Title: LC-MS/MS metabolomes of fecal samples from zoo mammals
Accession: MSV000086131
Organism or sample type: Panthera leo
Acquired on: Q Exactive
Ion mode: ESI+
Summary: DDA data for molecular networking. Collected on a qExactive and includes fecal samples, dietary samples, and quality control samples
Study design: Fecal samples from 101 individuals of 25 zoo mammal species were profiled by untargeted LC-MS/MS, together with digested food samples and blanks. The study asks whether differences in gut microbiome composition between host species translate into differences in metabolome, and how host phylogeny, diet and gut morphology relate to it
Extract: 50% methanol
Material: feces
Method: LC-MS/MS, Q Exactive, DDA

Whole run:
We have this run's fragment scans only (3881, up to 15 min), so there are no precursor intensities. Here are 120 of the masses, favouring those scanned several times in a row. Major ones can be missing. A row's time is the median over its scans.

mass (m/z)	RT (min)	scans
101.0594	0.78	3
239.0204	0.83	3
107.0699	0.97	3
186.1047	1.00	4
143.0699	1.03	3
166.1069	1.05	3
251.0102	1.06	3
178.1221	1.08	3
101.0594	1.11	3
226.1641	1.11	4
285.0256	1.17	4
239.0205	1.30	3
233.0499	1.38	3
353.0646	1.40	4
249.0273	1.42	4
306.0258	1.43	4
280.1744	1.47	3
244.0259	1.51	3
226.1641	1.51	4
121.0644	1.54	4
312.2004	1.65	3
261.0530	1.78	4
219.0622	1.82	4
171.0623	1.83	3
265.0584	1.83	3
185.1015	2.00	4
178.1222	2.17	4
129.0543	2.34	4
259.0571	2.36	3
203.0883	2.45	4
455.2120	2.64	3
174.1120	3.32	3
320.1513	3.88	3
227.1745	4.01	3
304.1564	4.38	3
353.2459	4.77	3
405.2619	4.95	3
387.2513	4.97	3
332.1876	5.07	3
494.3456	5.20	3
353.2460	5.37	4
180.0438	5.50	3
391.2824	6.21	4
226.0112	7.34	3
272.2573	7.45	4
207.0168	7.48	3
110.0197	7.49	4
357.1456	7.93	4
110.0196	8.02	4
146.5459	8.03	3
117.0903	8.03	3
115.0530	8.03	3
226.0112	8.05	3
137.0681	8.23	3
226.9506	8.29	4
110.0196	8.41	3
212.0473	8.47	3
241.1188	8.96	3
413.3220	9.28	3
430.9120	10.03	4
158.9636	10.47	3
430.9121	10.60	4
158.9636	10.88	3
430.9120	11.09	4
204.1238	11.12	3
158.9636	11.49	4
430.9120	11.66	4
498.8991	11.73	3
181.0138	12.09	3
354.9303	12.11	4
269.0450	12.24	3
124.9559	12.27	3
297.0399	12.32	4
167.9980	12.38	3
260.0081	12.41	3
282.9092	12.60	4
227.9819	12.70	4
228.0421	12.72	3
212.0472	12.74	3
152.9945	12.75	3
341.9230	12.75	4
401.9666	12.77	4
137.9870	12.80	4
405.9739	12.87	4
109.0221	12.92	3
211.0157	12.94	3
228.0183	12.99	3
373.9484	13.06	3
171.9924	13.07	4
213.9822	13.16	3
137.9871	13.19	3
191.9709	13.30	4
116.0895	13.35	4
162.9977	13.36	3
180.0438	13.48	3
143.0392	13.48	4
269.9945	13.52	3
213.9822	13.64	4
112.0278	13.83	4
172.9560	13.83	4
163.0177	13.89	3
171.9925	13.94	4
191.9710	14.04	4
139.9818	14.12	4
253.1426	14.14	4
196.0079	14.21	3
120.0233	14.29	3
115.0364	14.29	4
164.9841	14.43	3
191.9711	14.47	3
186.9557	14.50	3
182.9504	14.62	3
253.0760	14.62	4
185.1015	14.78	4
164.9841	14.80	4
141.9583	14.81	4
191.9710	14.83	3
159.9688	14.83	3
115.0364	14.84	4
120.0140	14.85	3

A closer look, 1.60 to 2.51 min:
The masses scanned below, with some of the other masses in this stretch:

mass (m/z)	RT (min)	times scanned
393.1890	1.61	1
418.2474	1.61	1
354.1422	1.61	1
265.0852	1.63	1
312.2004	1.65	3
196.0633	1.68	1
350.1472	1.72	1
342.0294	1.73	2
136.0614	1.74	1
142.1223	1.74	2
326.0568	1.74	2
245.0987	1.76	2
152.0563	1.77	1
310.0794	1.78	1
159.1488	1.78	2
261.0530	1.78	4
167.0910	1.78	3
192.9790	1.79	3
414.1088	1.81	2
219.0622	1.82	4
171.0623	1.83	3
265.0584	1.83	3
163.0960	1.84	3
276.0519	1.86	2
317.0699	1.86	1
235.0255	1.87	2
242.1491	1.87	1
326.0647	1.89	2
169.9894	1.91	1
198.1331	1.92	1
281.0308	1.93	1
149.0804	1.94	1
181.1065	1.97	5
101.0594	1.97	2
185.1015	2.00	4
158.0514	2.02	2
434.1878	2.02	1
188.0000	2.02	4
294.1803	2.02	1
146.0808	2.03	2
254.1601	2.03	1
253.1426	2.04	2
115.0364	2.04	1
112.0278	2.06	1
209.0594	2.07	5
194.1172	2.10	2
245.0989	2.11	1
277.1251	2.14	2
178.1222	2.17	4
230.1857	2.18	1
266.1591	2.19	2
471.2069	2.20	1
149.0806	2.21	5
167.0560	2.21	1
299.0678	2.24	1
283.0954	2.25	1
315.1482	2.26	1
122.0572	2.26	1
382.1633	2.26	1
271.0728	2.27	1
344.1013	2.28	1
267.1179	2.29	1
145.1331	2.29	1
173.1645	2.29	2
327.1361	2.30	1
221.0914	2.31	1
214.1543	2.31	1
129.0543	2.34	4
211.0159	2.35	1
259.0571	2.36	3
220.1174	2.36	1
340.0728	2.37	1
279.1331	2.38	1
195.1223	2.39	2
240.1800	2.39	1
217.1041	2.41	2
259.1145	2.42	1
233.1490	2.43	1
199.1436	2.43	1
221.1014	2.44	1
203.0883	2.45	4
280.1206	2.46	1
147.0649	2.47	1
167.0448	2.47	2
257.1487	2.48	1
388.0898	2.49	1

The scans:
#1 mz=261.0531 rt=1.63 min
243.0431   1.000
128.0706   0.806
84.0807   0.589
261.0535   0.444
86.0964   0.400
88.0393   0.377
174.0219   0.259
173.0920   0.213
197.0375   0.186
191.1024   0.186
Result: Tentative composition C9H13N2O5S+.
Peak assignments:
  m/z 261.0535 precursor
  m/z 243.0431 C9H11N2O4S+
  m/z 197.0375 C8H9N2O2S+
  m/z 174.0219 C6H8NO3S+
  m/z 173.0920 C7H13N2O3+
  m/z 128.0706 C6H10NO2+
  m/z 88.0393 C3H6NO2+
  m/z 84.0807 C5H10N+

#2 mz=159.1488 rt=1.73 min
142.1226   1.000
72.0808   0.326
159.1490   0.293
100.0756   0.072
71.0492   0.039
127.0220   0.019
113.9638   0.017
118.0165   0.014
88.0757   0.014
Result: Likely formula C8H18N2O ([M+H]+, ion C8H19N2O+).
Peak assignments:
  m/z 159.1490 precursor
  m/z 142.1226 C8H16NO+
  m/z 100.0756 C5H10NO+
  m/z 72.0808 C4H10N+
Chance of each structure for C8H18N2O [M+H]+:
  CCC=C(O)NCCCCN (in silico) 12%
  other 88%

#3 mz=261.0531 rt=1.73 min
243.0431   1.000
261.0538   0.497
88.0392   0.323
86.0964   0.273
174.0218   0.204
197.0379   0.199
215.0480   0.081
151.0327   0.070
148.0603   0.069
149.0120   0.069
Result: Tentative composition C9H13N2O5S+.
Peak assignments:
  m/z 261.0538 precursor
  m/z 243.0431 C9H11N2O4S+
  m/z 215.0480 C8H11N2O3S+
  m/z 197.0379 C8H9N2O2S+
  m/z 174.0218 C6H8NO3S+
  m/z 151.0327 C7H7N2S+
  m/z 148.0603 C5H10NO4+
  m/z 88.0392 C3H6NO2+

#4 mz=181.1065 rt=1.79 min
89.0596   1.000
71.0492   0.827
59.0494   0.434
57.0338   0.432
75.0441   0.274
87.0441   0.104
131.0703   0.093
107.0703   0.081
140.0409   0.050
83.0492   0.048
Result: Likely formula C7H16O5 ([M+H]+, ion C7H17O5+).
Peak assignments:
  m/z 131.0703 C6H11O3+
  m/z 107.0703 C4H11O3+
  m/z 89.0596 C4H9O2+
  m/z 87.0441 C4H7O2+
  m/z 83.0492 C5H7O+
  m/z 75.0441 C3H7O2+
  m/z 71.0492 C4H7O+
  m/z 59.0494 C3H7O+
  m/z 57.0338 C3H5O+
Chance of each structure for C7H16O5 [M+H]+:
  3-(2-hydroxy-3-methoxypropoxy)propane-1,2-diol, COCC(O)COCC(O)CO 16%
  3-[(2S)-3-hydroxy-2-methoxypropoxy]propane-1,2-diol, COC(CO)COCC(O)CO 12%
  COCC(CO)OC(CO)CO (in silico) 5%
  2-(2-hydroxy-3-methoxypropoxy)propane-1,3-diol, COCC(O)COC(CO)CO 4%
  other 63%

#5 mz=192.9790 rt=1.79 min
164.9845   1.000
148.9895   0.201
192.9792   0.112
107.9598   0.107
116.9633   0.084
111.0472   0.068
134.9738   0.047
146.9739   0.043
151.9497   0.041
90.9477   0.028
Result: Reads as inorganic or metal-containing ion.

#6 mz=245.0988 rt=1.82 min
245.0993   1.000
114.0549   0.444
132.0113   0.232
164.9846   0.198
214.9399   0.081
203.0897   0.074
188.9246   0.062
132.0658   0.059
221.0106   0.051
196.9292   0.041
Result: Neutral losses: C2H2O to 203.0897.

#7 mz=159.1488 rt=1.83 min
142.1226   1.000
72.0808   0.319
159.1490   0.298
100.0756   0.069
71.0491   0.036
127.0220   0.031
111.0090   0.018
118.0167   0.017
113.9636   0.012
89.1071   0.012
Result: Likely formula C8H18N2O ([M+H]+, ion C8H19N2O+).
Peak assignments:
  m/z 159.1490 precursor
  m/z 142.1226 C8H16NO+
  m/z 100.0756 C5H10NO+
  m/z 72.0808 C4H10N+
Chance of each structure for C8H18N2O [M+H]+:
  CCC=C(O)NCCCCN (in silico) 12%
  other 88%

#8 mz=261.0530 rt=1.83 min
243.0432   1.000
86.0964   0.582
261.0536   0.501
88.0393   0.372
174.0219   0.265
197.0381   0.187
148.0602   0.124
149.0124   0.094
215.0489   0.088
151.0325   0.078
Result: Tentative composition C9H13N2O5S+.
Peak assignments:
  m/z 261.0536 precursor
  m/z 243.0432 C9H11N2O4S+
  m/z 215.0489 C8H11N2O3S+
  m/z 197.0381 C8H9N2O2S+
  m/z 174.0219 C6H8NO3S+
  m/z 151.0325 C7H7N2S+
  m/z 148.0602 C5H10NO4+
  m/z 88.0393 C3H6NO2+

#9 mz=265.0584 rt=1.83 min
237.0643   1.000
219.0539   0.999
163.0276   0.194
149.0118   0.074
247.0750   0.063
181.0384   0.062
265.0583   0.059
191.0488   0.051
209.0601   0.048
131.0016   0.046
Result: Reads as metal adduct ion.

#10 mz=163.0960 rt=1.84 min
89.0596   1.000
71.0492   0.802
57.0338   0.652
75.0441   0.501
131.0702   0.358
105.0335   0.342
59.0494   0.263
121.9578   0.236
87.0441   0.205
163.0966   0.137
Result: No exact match. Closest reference: Ethylene glycol diglycidyl ether, C(COCC1CO1)OCC1CO1 ([M+H]+ 175.0965), shifted by -12.0000 (-C). That gives C7H14O4 ([M+H]+). Treat the relationship as a lead only.
Peak assignments:
  m/z 163.0966 precursor
  m/z 131.0702 C6H11O3+
  m/z 89.0596 C4H9O2+
  m/z 87.0441 C4H7O2+
  m/z 75.0441 C3H7O2+
  m/z 71.0492 C4H7O+
  m/z 59.0494 C3H7O+
  m/z 57.0338 C3H5O+

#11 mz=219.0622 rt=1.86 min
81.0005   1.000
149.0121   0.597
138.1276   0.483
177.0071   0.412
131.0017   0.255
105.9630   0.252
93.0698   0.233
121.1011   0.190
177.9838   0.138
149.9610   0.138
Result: Small ions: 93.0698 C7H9+.

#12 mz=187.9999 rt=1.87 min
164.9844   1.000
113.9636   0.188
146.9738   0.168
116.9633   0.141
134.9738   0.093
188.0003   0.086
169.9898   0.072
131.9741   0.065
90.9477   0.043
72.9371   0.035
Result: Reads as inorganic or metal-containing ion.

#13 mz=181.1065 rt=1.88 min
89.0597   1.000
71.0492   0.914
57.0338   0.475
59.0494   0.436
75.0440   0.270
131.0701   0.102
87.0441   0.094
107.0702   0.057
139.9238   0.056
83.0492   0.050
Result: Composition C7H17O5+; not identified further.
Peak assignments:
  m/z 131.0701 C6H11O3+
  m/z 107.0702 C4H11O3+
  m/z 89.0597 C4H9O2+
  m/z 87.0441 C4H7O2+
  m/z 83.0492 C5H7O+
  m/z 75.0440 C3H7O2+
  m/z 71.0492 C4H7O+
  m/z 59.0494 C3H7O+
  m/z 57.0338 C3H5O+

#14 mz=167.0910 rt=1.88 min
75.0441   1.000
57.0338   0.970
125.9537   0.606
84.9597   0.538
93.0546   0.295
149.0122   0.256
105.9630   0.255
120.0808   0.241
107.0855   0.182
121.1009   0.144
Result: Small ions: 93.0546 C3H9O3+, 75.0441 C3H7O2+.

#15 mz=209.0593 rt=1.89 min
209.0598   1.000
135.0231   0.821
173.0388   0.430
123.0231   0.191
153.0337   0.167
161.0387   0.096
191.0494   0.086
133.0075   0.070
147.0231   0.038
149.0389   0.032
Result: The ion is best explained as C14H9O2+.

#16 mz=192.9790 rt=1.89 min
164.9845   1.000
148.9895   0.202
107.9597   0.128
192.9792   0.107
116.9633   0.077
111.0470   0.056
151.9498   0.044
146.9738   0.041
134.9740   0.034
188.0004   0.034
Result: Reads as inorganic or metal-containing ion.

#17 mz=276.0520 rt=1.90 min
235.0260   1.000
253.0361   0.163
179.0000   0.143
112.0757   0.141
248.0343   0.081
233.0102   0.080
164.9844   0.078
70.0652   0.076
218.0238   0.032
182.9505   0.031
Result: Reads as metal adduct ion.

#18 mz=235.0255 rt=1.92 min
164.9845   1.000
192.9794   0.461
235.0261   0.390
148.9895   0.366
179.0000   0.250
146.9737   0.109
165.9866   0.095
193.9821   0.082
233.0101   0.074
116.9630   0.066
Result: Reads as iron adduct ion (FeC7H15O5+). A better scan would help confirm this.

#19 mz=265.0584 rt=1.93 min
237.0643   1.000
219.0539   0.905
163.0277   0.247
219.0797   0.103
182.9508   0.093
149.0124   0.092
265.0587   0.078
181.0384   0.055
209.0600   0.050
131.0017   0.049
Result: Reads as metal adduct ion.

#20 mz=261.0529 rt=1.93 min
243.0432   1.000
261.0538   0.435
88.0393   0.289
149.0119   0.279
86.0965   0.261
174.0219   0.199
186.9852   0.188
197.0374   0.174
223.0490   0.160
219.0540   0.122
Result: Tentative composition C9H13N2O5S+.
Peak assignments:
  m/z 261.0538 precursor
  m/z 243.0432 C9H11N2O4S+
  m/z 197.0374 C8H9N2O2S+
  m/z 174.0219 C6H8NO3S+
  m/z 88.0393 C3H6NO2+

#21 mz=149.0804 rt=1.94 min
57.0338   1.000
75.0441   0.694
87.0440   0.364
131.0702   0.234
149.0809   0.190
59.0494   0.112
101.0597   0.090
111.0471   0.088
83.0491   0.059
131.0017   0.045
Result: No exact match. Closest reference: Ethylene glycol diglycidyl ether, C(COCC1CO1)OCC1CO1 ([M+H]+ 175.0965), shifted by -26.0157 (-C2H2). That gives C6H12O4 ([M+H]+). Treat the relationship as a lead only.
Peak assignments:
  m/z 149.0809 precursor
  m/z 131.0702 C6H11O3+
  m/z 101.0597 C5H9O2+
  m/z 87.0440 C4H7O2+
  m/z 83.0491 C5H7O+
  m/z 75.0441 C3H7O2+
  m/z 59.0494 C3H7O+
  m/z 57.0338 C3H5O+

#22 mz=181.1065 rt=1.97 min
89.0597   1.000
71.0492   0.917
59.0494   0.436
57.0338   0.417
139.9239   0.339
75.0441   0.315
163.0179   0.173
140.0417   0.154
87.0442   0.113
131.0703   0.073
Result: Composition C7H17O5+; not identified further.
Peak assignments:
  m/z 131.0703 C6H11O3+
  m/z 89.0597 C4H9O2+
  m/z 87.0442 C4H7O2+
  m/z 75.0441 C3H7O2+
  m/z 71.0492 C4H7O+
  m/z 59.0494 C3H7O+
  m/z 57.0338 C3H5O+

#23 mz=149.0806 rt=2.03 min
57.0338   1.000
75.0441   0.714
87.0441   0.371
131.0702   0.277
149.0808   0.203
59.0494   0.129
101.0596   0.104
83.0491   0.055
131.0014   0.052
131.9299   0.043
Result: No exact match. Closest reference: Ethylene glycol diglycidyl ether, C(COCC1CO1)OCC1CO1 ([M+H]+ 175.0965), shifted by -26.0157 (-C2H2). So [M+H]+ of C6H12O4. The formula is firmer than the structure.
Peak assignments:
  m/z 149.0808 precursor
  m/z 131.0702 C6H11O3+
  m/z 101.0596 C5H9O2+
  m/z 87.0441 C4H7O2+
  m/z 83.0491 C5H7O+
  m/z 75.0441 C3H7O2+
  m/z 59.0494 C3H7O+
  m/z 57.0338 C3H5O+

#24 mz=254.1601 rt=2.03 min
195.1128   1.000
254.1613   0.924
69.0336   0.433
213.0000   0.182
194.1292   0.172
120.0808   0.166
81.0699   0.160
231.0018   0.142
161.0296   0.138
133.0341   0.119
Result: Composition C11H20N5O2+; not identified further.
Peak assignments:
  m/z 254.1613 precursor
  m/z 195.1128 C10H15N2O2+
  m/z 194.1292 C10H16N3O+
  m/z 120.0808 C8H10N+
  m/z 81.0699 C6H9+
  m/z 69.0336 C4H5O+

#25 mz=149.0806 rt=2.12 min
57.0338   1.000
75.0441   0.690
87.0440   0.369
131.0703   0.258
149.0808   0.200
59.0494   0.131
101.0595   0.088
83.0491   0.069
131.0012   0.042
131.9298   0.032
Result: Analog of Ethylene glycol diglycidyl ether (C(COCC1CO1)OCC1CO1); mass difference -26.0157, -C2H2. Likely C6H12O4, observed as [M+H]+. Suggests C2H2 fewer. The formula is firmer than the structure.
Peak assignments:
  m/z 149.0808 precursor
  m/z 131.0703 C6H11O3+
  m/z 101.0595 C5H9O2+
  m/z 87.0440 C4H7O2+
  m/z 83.0491 C5H7O+
  m/z 75.0441 C3H7O2+
  m/z 59.0494 C3H7O+
  m/z 57.0338 C3H5O+

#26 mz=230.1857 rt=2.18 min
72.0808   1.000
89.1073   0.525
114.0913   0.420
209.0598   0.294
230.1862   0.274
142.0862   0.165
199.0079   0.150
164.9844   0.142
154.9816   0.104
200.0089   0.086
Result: Tentative composition C11H24N3O2+.
Peak assignments:
  m/z 230.1862 precursor
  m/z 142.0862 C7H12NO2+
  m/z 114.0913 C6H12NO+
  m/z 89.1073 C4H13N2+
  m/z 72.0808 C4H10N+

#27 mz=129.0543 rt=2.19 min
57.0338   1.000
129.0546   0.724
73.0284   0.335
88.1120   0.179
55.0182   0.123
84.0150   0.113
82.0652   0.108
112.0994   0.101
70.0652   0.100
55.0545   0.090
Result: Small ions: 73.0284 C3H5O2+, 57.0338 C3H5O+, 55.0545 C4H7+, 55.0182 C3H3O+.

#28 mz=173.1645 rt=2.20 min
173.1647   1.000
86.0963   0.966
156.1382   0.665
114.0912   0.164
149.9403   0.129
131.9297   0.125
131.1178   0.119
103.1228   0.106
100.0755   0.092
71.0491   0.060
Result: Likely formula C9H20N2O ([M+H]+, ion C9H21N2O+).
Peak assignments:
  m/z 173.1647 precursor
  m/z 156.1382 C9H18NO+
  m/z 131.1178 C6H15N2O+
  m/z 114.0912 C6H12NO+
  m/z 103.1228 C5H15N2+
  m/z 100.0755 C5H10NO+
  m/z 86.0963 C5H12N+
  m/z 71.0491 C4H7O+
Chance of each structure for C9H20N2O [M+H]+:
  N-(5-aminopentyl)butanamide, CCCC(=O)NCCCCCN (in silico) 11%
  N-(5-aminopentyl)-2-methylpropanamide, CC(C)C(=O)NCCCCCN 5%
  other 84%

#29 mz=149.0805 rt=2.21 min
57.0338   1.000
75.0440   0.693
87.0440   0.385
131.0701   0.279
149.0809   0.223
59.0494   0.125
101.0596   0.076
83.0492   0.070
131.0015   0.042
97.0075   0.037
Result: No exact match. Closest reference: Ethylene glycol diglycidyl ether, C(COCC1CO1)OCC1CO1 ([M+H]+ 175.0965), shifted by -26.0157 (-C2H2). Formula C6H12O4, [M+H]+. The link is tentative.
Peak assignments:
  m/z 149.0809 precursor
  m/z 131.0701 C6H11O3+
  m/z 101.0596 C5H9O2+
  m/z 87.0440 C4H7O2+
  m/z 83.0492 C5H7O+
  m/z 75.0440 C3H7O2+
  m/z 59.0494 C3H7O+
  m/z 57.0338 C3H5O+

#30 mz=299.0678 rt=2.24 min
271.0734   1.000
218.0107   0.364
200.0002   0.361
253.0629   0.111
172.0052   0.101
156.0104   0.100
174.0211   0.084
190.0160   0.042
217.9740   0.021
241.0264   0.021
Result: Reads as iron adduct ion (FeC11H19N2O4+).

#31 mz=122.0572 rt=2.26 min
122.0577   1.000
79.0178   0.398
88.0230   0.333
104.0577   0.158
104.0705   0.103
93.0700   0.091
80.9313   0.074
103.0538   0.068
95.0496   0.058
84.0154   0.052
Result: No confident match or formula.

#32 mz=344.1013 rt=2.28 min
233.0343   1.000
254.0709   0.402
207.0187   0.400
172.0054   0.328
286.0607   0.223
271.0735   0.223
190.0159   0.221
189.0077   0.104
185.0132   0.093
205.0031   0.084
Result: Not annotated.

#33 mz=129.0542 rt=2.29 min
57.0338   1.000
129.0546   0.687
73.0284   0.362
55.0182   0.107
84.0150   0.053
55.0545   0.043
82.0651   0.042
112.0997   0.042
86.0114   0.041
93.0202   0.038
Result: Composition C6H9O3+; not identified further.
Peak assignments:
  m/z 129.0546 precursor
  m/z 73.0284 C3H5O2+
  m/z 57.0338 C3H5O+
  m/z 55.0545 C4H7+
  m/z 55.0182 C3H3O+

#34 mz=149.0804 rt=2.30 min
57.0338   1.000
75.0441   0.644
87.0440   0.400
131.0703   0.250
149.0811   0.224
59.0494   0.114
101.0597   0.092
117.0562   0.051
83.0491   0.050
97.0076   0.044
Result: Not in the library, but it fragments like Ethylene glycol diglycidyl ether (C(COCC1CO1)OCC1CO1) offset by -26.0157 = -C2H2. Formula C6H12O4, [M+H]+. The formula is firmer than the structure.
Peak assignments:
  m/z 149.0811 precursor
  m/z 131.0703 C6H11O3+
  m/z 101.0597 C5H9O2+
  m/z 87.0440 C4H7O2+
  m/z 83.0491 C5H7O+
  m/z 75.0441 C3H7O2+
  m/z 59.0494 C3H7O+
  m/z 57.0338 C3H5O+

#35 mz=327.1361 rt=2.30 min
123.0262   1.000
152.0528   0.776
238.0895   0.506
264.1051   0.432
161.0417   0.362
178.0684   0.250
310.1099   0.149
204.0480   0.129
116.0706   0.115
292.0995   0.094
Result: Tentative composition C15H23N2O4S+.
Peak assignments:
  m/z 310.1099 C15H20NO4S+
  m/z 292.0995 C15H18NO3S+
  m/z 264.1051 C14H18NO2S+
  m/z 238.0895 C12H16NO2S+
  m/z 178.0684 C10H12NS+
  m/z 161.0417 C10H9S+
  m/z 152.0528 C8H10NS+
  m/z 123.0262 C7H7S+
  m/z 116.0706 C5H10NO2+

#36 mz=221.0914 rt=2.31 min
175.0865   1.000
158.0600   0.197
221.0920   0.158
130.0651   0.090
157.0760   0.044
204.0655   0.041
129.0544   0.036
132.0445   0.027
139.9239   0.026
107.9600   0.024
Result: Likely formula C11H12N2O3 ([M+H]+, ion C11H13N2O3+).
Peak assignments:
  m/z 221.0920 precursor
  m/z 204.0655 C11H10NO3+
  m/z 175.0865 C10H11N2O+
  m/z 158.0600 C10H8NO+
  m/z 157.0760 C10H9N2+
  m/z 130.0651 C9H8N+
Chance of each structure for C11H12N2O3 [M+H]+:
  Oxindolylalanine, NC(CC1C(=O)Nc2ccccc21)C(=O)O 38%
  O=C(O)C1CC2c3ccccc3NOC2N1 4%
  2-(3-amino-2-oxo-3,4-dihydro-1H-quinolin-4-yl)acetic acid, NC1C(=O)Nc2ccccc2C1CC(=O)O 4%
  O=C(O)C1CC2(O)c3ccccc3NC2N1 3%
  other 51%

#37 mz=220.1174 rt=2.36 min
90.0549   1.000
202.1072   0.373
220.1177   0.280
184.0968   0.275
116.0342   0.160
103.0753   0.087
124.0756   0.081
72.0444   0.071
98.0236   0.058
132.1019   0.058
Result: [M+H]+, C9H17NO5, CC(C)(CO)C(O)C(=O)NCCC(=O)O, pantothenic acid [level 2].
Peak assignments:
  m/z 220.1177 precursor
  m/z 202.1072 C9H16NO4+
  m/z 184.0968 C9H14NO3+
  m/z 124.0756 C7H10NO+
  m/z 116.0342 C4H6NO3+
  m/z 103.0753 C5H11O2+
  m/z 98.0236 C4H4NO2+
  m/z 90.0549 C3H8NO2+
  m/z 72.0444 C3H6NO+

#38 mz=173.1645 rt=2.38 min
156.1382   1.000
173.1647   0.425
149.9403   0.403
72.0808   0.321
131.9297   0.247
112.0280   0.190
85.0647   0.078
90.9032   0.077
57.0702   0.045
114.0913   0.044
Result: Likely formula C9H20N2O ([M+H]+, ion C9H21N2O+).
Peak assignments:
  m/z 173.1647 precursor
  m/z 156.1382 C9H18NO+
  m/z 114.0913 C6H12NO+
  m/z 85.0647 C5H9O+
  m/z 72.0808 C4H10N+
  m/z 57.0702 C4H9+

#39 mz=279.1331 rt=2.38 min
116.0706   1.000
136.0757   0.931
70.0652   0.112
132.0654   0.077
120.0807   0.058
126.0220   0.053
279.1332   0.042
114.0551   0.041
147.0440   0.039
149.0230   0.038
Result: C14H18N2O4, seen as [M+H]+. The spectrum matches tyrosyl-proline, NC(Cc1ccc(O)cc1)C(=O)N1CCCC1C(=O)O (MSI level 2).
Peak assignments:
  m/z 279.1332 precursor
  m/z 147.0440 C9H7O2+
  m/z 136.0757 C8H10NO+ tyrosine immonium
  m/z 116.0706 C5H10NO2+
  m/z 114.0551 C5H8NO2+
  m/z 70.0652 C4H8N+ pyrrolinium (proline/pyrrolidine immonium)

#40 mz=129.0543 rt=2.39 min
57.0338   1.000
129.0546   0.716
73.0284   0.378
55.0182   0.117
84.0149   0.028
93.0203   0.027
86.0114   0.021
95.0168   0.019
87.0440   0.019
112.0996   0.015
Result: Composition C6H9O3+; not identified further.
Peak assignments:
  m/z 129.0546 precursor
  m/z 73.0284 C3H5O2+
  m/z 57.0338 C3H5O+
  m/z 55.0182 C3H3O+

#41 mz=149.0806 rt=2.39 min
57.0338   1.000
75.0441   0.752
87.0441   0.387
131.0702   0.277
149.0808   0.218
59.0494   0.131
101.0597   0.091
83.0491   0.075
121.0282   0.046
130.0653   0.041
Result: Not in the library, but it fragments like Ethylene glycol diglycidyl ether (C(COCC1CO1)OCC1CO1) offset by -26.0157 = -C2H2. Ion C6H13O4+, neutral C6H12O4. The link is tentative.
Peak assignments:
  m/z 149.0808 precursor
  m/z 131.0702 C6H11O3+
  m/z 101.0597 C5H9O2+
  m/z 87.0441 C4H7O2+
  m/z 83.0491 C5H7O+
  m/z 75.0441 C3H7O2+
  m/z 59.0494 C3H7O+
  m/z 57.0338 C3H5O+

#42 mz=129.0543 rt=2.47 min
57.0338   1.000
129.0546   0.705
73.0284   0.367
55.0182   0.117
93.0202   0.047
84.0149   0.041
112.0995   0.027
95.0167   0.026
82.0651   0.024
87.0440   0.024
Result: Composition C6H9O3+; not identified further.
Peak assignments:
  m/z 129.0546 precursor
  m/z 73.0284 C3H5O2+
  m/z 57.0338 C3H5O+
  m/z 55.0182 C3H3O+

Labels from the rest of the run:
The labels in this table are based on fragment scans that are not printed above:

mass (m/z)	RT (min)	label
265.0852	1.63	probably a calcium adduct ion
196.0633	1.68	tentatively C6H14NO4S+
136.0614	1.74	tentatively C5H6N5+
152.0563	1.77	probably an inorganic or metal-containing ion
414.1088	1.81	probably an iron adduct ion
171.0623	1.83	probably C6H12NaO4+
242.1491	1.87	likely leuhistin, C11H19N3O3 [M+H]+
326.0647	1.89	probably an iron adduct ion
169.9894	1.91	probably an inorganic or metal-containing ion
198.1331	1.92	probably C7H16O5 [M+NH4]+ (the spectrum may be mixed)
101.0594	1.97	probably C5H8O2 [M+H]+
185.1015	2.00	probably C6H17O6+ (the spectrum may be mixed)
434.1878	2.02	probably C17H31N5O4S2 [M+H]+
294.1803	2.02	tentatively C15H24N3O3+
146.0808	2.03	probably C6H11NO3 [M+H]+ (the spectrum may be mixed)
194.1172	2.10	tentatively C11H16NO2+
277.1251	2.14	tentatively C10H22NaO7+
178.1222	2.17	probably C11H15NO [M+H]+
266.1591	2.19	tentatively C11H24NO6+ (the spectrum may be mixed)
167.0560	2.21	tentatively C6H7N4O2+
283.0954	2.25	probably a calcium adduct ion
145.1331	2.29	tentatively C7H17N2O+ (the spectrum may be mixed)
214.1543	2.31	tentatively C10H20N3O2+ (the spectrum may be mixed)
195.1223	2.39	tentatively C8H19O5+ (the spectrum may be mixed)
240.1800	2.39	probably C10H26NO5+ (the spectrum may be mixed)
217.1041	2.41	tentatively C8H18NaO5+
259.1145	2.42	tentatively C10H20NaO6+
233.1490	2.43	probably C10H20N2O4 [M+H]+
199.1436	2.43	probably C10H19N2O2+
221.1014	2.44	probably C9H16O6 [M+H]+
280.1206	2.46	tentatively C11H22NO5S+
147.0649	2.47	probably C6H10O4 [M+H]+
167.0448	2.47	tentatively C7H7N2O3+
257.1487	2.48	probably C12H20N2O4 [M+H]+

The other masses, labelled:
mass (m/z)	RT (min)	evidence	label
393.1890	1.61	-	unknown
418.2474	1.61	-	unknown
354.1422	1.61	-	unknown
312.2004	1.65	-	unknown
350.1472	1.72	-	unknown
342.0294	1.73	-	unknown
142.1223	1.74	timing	probably [M+H-NH3]+ of the molecule that gives 159.1488 (C8H18N2O)
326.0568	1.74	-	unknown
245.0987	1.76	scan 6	unknown
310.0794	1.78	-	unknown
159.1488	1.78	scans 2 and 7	probably C8H18N2O [M+H]+
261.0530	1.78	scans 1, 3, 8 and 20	tentatively C9H13N2O5S+
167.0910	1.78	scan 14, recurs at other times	unknown (perhaps background, or a peak's tail)
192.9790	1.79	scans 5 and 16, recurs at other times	probably an inorganic or metal-containing ion (perhaps background, or a peak's tail)
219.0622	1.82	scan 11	unknown
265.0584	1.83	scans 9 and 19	probably a metal adduct ion
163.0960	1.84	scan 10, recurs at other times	probably C7H14O4 [M+H]+ (perhaps background, or a peak's tail)
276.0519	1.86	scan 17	probably a metal adduct ion
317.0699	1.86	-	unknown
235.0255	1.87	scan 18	probably an iron adduct ion
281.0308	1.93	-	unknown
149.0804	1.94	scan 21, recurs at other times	probably C6H12O4 [M+H]+ (perhaps background, or a peak's tail)
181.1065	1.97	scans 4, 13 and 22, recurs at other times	probably C7H16O5 [M+H]+ (perhaps background, or a peak's tail)
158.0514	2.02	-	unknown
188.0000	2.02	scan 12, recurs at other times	probably an inorganic or metal-containing ion (perhaps background, or a peak's tail)
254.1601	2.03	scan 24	C11H20N5O2+
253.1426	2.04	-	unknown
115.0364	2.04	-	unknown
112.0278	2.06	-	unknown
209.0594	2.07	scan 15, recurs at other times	C14H9O2+ (perhaps background, or a peak's tail)
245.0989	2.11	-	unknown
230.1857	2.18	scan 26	tentatively C11H24N3O2+
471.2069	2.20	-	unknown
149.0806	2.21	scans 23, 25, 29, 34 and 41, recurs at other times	probably C6H12O4 [M+H]+ (perhaps background, or a peak's tail)
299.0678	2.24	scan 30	probably an iron adduct ion
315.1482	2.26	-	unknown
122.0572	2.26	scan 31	unknown
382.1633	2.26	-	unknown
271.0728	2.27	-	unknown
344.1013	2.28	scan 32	unknown
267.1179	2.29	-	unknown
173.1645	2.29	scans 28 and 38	probably C9H20N2O [M+H]+
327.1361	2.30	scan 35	tentatively C15H23N2O4S+
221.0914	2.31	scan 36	probably C11H12N2O3 [M+H]+
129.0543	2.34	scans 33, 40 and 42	C6H9O3+
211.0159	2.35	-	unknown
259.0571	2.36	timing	probably [M+K]+ of the molecule that gives 221.1014 (C9H16O6)
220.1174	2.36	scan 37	putatively pantothenic acid, C9H17NO5 [M+H]+
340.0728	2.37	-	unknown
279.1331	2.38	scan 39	putatively tyrosyl-proline, C14H18N2O4 [M+H]+
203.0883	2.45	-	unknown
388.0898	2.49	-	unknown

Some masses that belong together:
- At 1.78 min, 2 masses probably come from one molecule, C8H18N2O: 159.1488 [M+H]+ and 142.1223 [M+H-NH3]+.
- At 2.44 min, 2 masses probably come from one molecule, C9H16O6: 221.1014 [M+H]+ and 259.0571 [M+K]+.